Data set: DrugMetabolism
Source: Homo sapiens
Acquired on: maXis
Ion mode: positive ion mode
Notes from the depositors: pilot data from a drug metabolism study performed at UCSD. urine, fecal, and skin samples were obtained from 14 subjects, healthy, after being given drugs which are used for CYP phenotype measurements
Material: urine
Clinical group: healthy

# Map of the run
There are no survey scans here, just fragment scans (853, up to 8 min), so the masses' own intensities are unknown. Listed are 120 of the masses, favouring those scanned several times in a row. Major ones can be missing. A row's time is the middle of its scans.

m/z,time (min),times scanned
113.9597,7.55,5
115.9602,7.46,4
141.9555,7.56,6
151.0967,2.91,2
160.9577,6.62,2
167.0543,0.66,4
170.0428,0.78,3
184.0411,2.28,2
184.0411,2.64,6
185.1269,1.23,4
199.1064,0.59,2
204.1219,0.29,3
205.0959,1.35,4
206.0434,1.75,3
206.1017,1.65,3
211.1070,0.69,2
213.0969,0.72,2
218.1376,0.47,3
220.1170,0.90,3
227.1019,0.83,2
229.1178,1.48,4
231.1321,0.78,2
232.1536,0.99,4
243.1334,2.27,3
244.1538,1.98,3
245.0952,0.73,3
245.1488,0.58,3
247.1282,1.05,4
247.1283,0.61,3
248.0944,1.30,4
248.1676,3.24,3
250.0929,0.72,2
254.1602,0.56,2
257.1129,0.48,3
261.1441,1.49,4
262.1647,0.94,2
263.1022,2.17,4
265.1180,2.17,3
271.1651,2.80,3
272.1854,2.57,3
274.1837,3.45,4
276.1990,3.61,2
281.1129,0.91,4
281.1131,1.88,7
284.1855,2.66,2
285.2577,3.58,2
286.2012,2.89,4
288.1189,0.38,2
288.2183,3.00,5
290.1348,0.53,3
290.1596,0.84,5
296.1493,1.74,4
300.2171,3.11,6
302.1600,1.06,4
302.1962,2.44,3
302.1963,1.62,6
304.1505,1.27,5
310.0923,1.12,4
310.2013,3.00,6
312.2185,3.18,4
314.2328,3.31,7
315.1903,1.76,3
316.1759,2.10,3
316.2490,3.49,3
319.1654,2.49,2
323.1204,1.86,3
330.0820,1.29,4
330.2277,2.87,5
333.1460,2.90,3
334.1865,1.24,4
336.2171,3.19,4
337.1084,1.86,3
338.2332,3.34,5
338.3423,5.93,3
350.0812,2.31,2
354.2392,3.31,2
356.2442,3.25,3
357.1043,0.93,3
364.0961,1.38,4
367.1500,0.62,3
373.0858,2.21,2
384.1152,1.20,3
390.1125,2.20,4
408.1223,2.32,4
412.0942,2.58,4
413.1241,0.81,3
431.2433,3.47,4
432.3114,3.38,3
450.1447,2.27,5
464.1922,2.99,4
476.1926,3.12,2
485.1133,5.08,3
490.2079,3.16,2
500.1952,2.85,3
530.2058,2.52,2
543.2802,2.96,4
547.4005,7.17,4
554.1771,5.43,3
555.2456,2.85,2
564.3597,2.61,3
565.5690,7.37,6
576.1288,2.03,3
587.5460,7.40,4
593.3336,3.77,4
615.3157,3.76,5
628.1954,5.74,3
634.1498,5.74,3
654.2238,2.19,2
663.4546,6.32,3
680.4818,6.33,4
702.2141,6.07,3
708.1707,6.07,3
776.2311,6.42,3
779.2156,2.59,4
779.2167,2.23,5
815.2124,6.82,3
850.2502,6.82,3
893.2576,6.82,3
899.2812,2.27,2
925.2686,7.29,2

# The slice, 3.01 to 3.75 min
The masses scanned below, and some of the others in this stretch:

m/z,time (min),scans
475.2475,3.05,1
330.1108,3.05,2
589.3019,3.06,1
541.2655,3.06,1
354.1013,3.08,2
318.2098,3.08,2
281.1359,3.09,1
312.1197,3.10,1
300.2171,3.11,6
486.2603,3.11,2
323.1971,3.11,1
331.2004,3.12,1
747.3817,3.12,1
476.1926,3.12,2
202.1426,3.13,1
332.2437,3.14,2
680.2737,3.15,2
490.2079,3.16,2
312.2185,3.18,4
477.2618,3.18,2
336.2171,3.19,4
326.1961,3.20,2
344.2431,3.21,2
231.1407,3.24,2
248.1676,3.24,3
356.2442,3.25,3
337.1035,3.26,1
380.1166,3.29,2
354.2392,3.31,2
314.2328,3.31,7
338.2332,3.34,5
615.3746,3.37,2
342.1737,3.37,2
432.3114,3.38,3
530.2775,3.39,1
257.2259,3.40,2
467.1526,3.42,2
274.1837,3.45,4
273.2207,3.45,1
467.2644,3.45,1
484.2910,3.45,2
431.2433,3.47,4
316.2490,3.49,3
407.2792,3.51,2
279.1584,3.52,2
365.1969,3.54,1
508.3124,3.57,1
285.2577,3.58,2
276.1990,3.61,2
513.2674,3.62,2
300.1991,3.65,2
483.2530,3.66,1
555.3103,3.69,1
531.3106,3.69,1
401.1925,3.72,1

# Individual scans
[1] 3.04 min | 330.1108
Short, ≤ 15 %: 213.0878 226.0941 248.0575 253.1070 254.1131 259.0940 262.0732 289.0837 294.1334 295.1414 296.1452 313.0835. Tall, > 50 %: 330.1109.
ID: Ion formula probably C16H17ClN5O+. Estimated probability 0.63.
Annotated peaks: 226.0941: C13H12N3O+; 248.0575: C12H11ClN3O+; 253.1070: C14H13N4O+; 262.0732: C13H13ClN3O+; 289.0837: C14H14ClN4O+; 294.1334: C16H16N5O+; 313.0835: C16H14ClN4O+; 330.1109: C16H17ClN5O+ precursor

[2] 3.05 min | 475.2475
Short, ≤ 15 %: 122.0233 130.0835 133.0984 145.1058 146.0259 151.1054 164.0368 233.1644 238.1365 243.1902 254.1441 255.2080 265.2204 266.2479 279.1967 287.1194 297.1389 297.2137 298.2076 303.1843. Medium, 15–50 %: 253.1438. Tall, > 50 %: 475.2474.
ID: Small ions: 151.1054 C5H15N2O3+. No confident formula. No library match.

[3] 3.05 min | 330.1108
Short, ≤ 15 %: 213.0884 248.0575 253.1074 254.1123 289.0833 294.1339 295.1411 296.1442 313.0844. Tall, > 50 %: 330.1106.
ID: Ion formula probably C16H17ClN5O+. Estimated probability 0.63.
Annotated peaks: 248.0575: C12H11ClN3O+; 253.1074: C14H13N4O+; 289.0833: C14H14ClN4O+; 294.1339: C16H16N5O+; 313.0844: C16H14ClN4O+; 330.1106: C16H17ClN5O+ precursor

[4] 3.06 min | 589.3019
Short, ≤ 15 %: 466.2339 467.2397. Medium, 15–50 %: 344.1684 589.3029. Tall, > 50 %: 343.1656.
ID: Tentatively C=CC1=C(C)C(CC2=NC(=Cc3[nH]c(CC4NC(=O)C(C)=C4CC)c(C)c3CCC(=O)O)C(CCC(=O)O)=C2C)NC1=O (C33H40N4O6, [M+H]+). Estimated probability 0.59. Likely class: Tetrapyrroles and derivatives.
Structure candidates for C33H40N4O6 [M+H]+, most likely first: C=CC1=C(C)C(CC2=NC(=Cc3[nH]c(CC4NC(=O)C(C)=C4CC)c(C)c3CCC(=O)O)C(CCC(=O)O)=C2C)NC1=O, p=59%; not listed, p=41%

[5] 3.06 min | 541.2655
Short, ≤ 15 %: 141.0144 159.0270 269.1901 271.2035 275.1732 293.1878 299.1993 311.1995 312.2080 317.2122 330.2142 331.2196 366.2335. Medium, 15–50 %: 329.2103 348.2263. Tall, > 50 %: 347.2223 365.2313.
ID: [M+H]+ of C27H40O11; a weak lead is CC12CCC(OC3OC(C(=O)O)C(O)C(O)C3O)CC1CCC1C2C(=O)CC2(C)C1CCC2(O)C(=O)CO or something close to it. Estimated probability 0.50. Likely class: Steroids and steroid derivatives.
Annotated peaks: 159.0270: C6H7O5+; 269.1901: C19H25O+; 271.2035: C19H27O+; 293.1878: C21H25O+; 299.1993: C20H27O2+; 311.1995: C21H27O2+; 329.2103: C21H29O3+; 347.2223: C21H31O4+; 365.2313: C21H33O5+
Structure candidates for C27H40O11 [M+H]+, most likely first: CC12CCC(OC3OC(C(=O)O)C(O)C(O)C3O)CC1CCC1C2C(=O)CC2(C)C1CCC2(O)C(=O)CO, p=39%; CC12CCC(O)CC1CCC1C2C(=O)CC2(C)C1CCC2(O)C(=O)COC1OC(C(=O)O)C(O)C(O)C1O, p=25%; not listed, p=36%

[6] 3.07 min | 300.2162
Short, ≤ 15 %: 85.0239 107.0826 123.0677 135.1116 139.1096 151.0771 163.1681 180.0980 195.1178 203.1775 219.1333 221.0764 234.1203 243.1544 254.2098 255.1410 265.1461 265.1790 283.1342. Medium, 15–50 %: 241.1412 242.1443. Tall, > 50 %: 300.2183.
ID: Ion formula probably C16H30NO4+.

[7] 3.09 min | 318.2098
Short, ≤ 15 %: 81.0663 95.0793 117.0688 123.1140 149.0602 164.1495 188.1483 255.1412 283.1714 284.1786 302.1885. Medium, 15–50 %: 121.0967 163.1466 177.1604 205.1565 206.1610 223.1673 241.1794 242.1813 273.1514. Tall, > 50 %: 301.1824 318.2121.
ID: Ion formula probably C16H32NO3S+. The call may need more than this one scan. Estimated probability 0.67.
Annotated peaks: 117.0688: C9H9+; 149.0602: C9H9O2+; 163.1466: C12H19+; 205.1565: C14H21O+; 223.1673: C14H23O2+; 241.1794: C14H25O3+; 255.1412: C14H23O2S+; 273.1514: C14H25O3S+; 283.1714: C16H27O2S+; 301.1824: C16H29O3S+; 318.2121: C16H32NO3S+ precursor

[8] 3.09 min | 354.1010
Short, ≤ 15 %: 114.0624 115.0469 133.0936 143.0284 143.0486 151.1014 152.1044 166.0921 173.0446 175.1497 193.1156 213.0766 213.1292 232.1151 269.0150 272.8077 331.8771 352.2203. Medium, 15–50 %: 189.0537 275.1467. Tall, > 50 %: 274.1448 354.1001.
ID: Likely formula C16H19NO6S ([M+H]+, ion C16H20NO6S+). This scan alone may not settle the call. Estimated probability 0.91.
Annotated peaks: 143.0486: C10H7O+; 173.0446: C7H9O5+; 189.0537: C11H9O3+; 274.1448: C16H20NO3+; 354.1001: C16H20NO6S+ precursor
Structure candidates for C16H19NO6S [M+H]+, most likely first: O=C(C=CC=Cc1ccc(OS(=O)(=O)O)c(O)c1)N1CCCCC1 (in silico), p=7%; O=C(C=CC=Cc1ccc(O)c(OS(=O)(=O)O)c1)N1CCCCC1 (in silico), p=7%; not listed, p=86%

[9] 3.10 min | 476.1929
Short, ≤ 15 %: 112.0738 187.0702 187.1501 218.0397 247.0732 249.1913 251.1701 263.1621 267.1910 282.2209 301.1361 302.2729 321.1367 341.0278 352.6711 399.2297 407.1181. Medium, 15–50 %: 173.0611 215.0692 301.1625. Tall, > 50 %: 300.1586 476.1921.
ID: Ion formula probably C24H30NO9+. This scan alone may not settle the call. Estimated probability 0.72.
Annotated peaks: 112.0738: C6H10NO+; 215.0692: C13H11O3+; 247.0732: C17H11O2+; 263.1621: C16H23O3+; 282.2209: C20H28N+; 300.1586: C18H22NO3+; 476.1921: C24H30NO9+ precursor

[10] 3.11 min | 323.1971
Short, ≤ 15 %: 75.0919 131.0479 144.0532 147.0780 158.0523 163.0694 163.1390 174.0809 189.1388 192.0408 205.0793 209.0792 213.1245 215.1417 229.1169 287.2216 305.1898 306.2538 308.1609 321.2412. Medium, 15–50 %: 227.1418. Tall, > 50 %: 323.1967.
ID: Ranked ion formulas (unconfirmed): C17H27N2O4+ 0.59. If right, neutral C17H26N2O4, [M+H]+. Under C17H27N2O4+: assigned ions: 229.1169 C10H17N2O4+, 227.1418 C16H19O+, 215.1417 C15H19O+, 209.0792 C11H13O4+, 189.1388 C12H17N2+, 163.0694 C5H11N2O4+, 131.0479 C9H7O+, 75.0919 C3H11N2+. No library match.

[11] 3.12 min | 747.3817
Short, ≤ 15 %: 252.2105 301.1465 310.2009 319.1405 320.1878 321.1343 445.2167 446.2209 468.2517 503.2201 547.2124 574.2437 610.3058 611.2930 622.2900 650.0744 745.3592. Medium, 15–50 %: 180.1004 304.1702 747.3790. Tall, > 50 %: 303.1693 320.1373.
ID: Ion formula probably C36H59O16+. This scan alone may not settle the call.

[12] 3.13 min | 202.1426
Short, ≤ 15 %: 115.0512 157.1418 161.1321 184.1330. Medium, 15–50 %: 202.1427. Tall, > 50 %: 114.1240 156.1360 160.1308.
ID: Ion formula C10H20NO3+; adduct and structure open. Estimated probability 1.00. Likely class: Carboxylic acids and derivatives.
Annotated peaks: 156.1360: C9H18NO+; 160.1308: C8H18NO2+; 184.1330: C10H18NO2+; 202.1427: C10H20NO3+ precursor

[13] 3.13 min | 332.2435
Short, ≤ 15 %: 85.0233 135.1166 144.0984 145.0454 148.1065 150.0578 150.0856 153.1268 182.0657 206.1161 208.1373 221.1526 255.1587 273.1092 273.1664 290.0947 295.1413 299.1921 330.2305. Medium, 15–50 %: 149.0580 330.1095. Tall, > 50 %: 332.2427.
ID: Ion formula probably C17H34NO5+. Another ion of the same compound would help confirm this.

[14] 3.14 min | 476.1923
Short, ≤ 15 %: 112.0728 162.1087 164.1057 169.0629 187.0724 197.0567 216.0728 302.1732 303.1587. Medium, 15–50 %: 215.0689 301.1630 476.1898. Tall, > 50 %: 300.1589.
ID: Ion formula probably C24H30NO9+. Estimated probability 0.73.
Annotated peaks: 169.0629: C12H9O+; 215.0689: C13H11O3+; 300.1589: C18H22NO3+; 302.1732: C18H24NO3+; 476.1898: C24H30NO9+ precursor

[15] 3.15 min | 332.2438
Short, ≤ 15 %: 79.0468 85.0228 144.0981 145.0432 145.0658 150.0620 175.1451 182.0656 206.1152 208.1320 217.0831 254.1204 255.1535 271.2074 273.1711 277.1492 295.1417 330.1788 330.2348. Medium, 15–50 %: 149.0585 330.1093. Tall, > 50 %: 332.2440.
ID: Ion formula probably C17H34NO5+. Another ion of the same compound would help confirm this.

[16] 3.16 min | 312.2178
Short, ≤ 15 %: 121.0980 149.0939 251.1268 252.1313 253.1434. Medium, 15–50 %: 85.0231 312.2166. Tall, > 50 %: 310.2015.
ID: Ion formula C17H30NO4+; adduct and structure open.

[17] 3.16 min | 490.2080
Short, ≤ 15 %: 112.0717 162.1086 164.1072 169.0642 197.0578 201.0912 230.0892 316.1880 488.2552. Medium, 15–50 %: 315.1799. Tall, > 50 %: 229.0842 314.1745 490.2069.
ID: Likely formula C25H31NO9 ([M+H]+, ion C25H32NO9+). Estimated probability 0.86. Likely class: Organooxygen compounds.
Annotated peaks: 164.1072: C10H14NO+; 169.0642: C12H9O+; 197.0578: C13H9O2+; 201.0912: C13H13O2+; 229.0842: C14H13O3+; 314.1745: C19H24NO3+; 316.1880: C19H26NO3+; 490.2069: C25H32NO9+ precursor
Structure candidates for C25H31NO9 [M+H]+, most likely first: COc1cc(C=CC=CC=CC(=O)N2CCCCC2)ccc1OC1OC(C(=O)O)C(O)C(O)C1O (in silico), p=12%; not listed, p=88%

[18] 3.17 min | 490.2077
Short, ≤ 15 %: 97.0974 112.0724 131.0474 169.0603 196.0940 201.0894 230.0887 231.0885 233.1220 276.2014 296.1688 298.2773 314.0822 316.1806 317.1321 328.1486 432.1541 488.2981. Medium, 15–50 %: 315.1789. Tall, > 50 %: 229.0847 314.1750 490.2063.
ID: Likely formula C25H31NO9 ([M+H]+, ion C25H32NO9+). Estimated probability 0.83. Likely class: Organooxygen compounds.
Annotated peaks: 131.0474: C9H7O+; 201.0894: C13H13O2+; 229.0847: C14H13O3+; 314.1750: C19H24NO3+; 490.2063: C25H32NO9+ precursor
Structure candidates for C25H31NO9 [M+H]+, most likely first: COc1cc(C=CC=CC=CC(=O)N2CCCCC2)ccc1OC1OC(C(=O)O)C(O)C(O)C1O (in silico), p=12%; not listed, p=88%

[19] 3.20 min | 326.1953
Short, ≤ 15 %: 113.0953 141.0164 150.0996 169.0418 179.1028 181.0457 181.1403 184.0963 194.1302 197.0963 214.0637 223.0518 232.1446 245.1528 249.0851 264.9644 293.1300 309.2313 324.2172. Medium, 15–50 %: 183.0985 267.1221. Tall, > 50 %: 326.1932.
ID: Ion formula probably C17H28NO5+. This scan alone may not settle the call.

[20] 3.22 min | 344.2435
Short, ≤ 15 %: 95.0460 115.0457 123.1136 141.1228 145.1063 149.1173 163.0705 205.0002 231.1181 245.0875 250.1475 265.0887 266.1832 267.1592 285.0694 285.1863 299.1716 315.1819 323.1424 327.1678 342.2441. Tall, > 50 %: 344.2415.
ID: Ion formula probably C18H34NO5+. Another ion of the same compound would help confirm this.

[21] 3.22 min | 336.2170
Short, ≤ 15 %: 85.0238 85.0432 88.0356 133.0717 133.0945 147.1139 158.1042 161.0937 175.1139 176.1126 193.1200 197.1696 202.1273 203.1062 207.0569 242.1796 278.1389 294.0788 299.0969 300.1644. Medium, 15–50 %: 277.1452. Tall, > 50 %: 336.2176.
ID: Ion formula C19H30NO4+; adduct and structure open. This scan alone may not settle the call.

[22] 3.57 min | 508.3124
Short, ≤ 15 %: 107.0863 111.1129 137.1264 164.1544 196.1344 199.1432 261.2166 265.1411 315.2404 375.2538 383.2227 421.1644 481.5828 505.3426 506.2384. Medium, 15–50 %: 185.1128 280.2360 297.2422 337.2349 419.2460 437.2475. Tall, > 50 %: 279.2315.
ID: Ion formula probably C24H46NO10+. Estimated probability 0.56.
Annotated peaks: 107.0863: C8H11+; 196.1344: C11H18NO2+; 265.1411: C15H21O4+; 279.2315: C18H31O2+; 297.2422: C18H33O3+; 375.2538: C23H35O4+; 383.2227: C17H35O9+; 437.2475: C24H37O7+

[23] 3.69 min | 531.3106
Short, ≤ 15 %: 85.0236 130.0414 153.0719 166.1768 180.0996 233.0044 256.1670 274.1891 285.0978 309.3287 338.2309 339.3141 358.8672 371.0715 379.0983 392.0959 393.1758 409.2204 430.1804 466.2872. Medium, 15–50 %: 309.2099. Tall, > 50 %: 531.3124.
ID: Ranked ion formulas (unconfirmed): C26H47N2O7S+ 0.10. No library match.

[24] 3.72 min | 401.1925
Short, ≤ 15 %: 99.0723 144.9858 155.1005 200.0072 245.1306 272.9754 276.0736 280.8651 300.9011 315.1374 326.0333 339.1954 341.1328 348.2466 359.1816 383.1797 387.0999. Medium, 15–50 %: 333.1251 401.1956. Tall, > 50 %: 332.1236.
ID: Ion formula probably C21H30NaO6+. Estimated probability 0.55.
Annotated peaks: 245.1306: C19H17+; 341.1328: C18H22NaO5+; 401.1956: C21H30NaO6+ precursor

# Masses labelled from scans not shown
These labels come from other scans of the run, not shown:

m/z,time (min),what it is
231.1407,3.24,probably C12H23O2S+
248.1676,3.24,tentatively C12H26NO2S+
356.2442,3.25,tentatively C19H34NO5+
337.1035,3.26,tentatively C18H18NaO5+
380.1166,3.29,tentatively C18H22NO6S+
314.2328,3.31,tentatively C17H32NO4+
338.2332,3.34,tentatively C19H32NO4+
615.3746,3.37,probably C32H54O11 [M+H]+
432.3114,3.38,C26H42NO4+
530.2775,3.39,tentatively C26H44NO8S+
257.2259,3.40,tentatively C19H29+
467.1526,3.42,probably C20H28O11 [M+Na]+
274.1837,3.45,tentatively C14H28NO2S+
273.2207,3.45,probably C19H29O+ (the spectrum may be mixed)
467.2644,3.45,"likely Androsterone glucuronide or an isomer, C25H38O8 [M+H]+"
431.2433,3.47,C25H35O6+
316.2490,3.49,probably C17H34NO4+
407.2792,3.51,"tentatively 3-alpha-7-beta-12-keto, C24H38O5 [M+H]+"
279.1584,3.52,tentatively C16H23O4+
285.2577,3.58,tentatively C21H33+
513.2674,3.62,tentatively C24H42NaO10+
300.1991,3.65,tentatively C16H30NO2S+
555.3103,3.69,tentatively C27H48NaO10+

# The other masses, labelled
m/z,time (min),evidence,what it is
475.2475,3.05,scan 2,no label
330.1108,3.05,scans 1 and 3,tentatively C16H17ClN5O+
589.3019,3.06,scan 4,"tentatively C=CC1=C(C)C(CC2=NC(=Cc3[nH]c(CC4NC(=O)C(C)=C4CC)c(C)c3CCC(=O)O)C(CCC(=O)O)=C2C)NC1=O, C33H40N4O6 [M+H]+"
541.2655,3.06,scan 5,"tentatively CC12CCC(OC3OC(C(=O)O)C(O)C(O)C3O)CC1CCC1C2C(=O)CC2(C)C1CCC2(O)C(=O)CO or an isomer, C27H40O11 [M+H]+"
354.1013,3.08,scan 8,probably C16H19NO6S [M+H]+
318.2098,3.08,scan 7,tentatively C16H32NO3S+
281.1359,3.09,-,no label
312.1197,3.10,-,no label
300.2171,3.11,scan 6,tentatively C16H30NO4+
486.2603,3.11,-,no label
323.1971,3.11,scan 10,no label
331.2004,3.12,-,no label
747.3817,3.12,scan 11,tentatively C36H59O16+
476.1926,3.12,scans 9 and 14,tentatively C24H30NO9+
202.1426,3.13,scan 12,C10H20NO3+
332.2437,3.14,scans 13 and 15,tentatively C17H34NO5+
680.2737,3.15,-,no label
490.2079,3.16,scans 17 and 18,probably C25H31NO9 [M+H]+
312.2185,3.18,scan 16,probably C17H30NO4+
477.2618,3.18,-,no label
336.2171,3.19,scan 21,probably C19H30NO4+
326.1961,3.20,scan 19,tentatively C17H28NO5+
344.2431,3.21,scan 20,tentatively C18H34NO5+
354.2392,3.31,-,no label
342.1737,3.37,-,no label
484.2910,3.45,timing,probably [M+NH4]+ of the molecule that gives 467.2644 (likely Androsterone glucuronide or an isomer)
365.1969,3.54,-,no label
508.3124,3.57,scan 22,tentatively C24H46NO10+
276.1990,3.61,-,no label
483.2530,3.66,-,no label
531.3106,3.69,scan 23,no label
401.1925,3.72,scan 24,tentatively C21H30NaO6+

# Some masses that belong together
- At 3.45 min, 2 masses probably come from one molecule, likely Androsterone glucuronide or an isomer (C25H38O8): 467.2644 [M+H]+ and 484.2910 [M+NH4]+.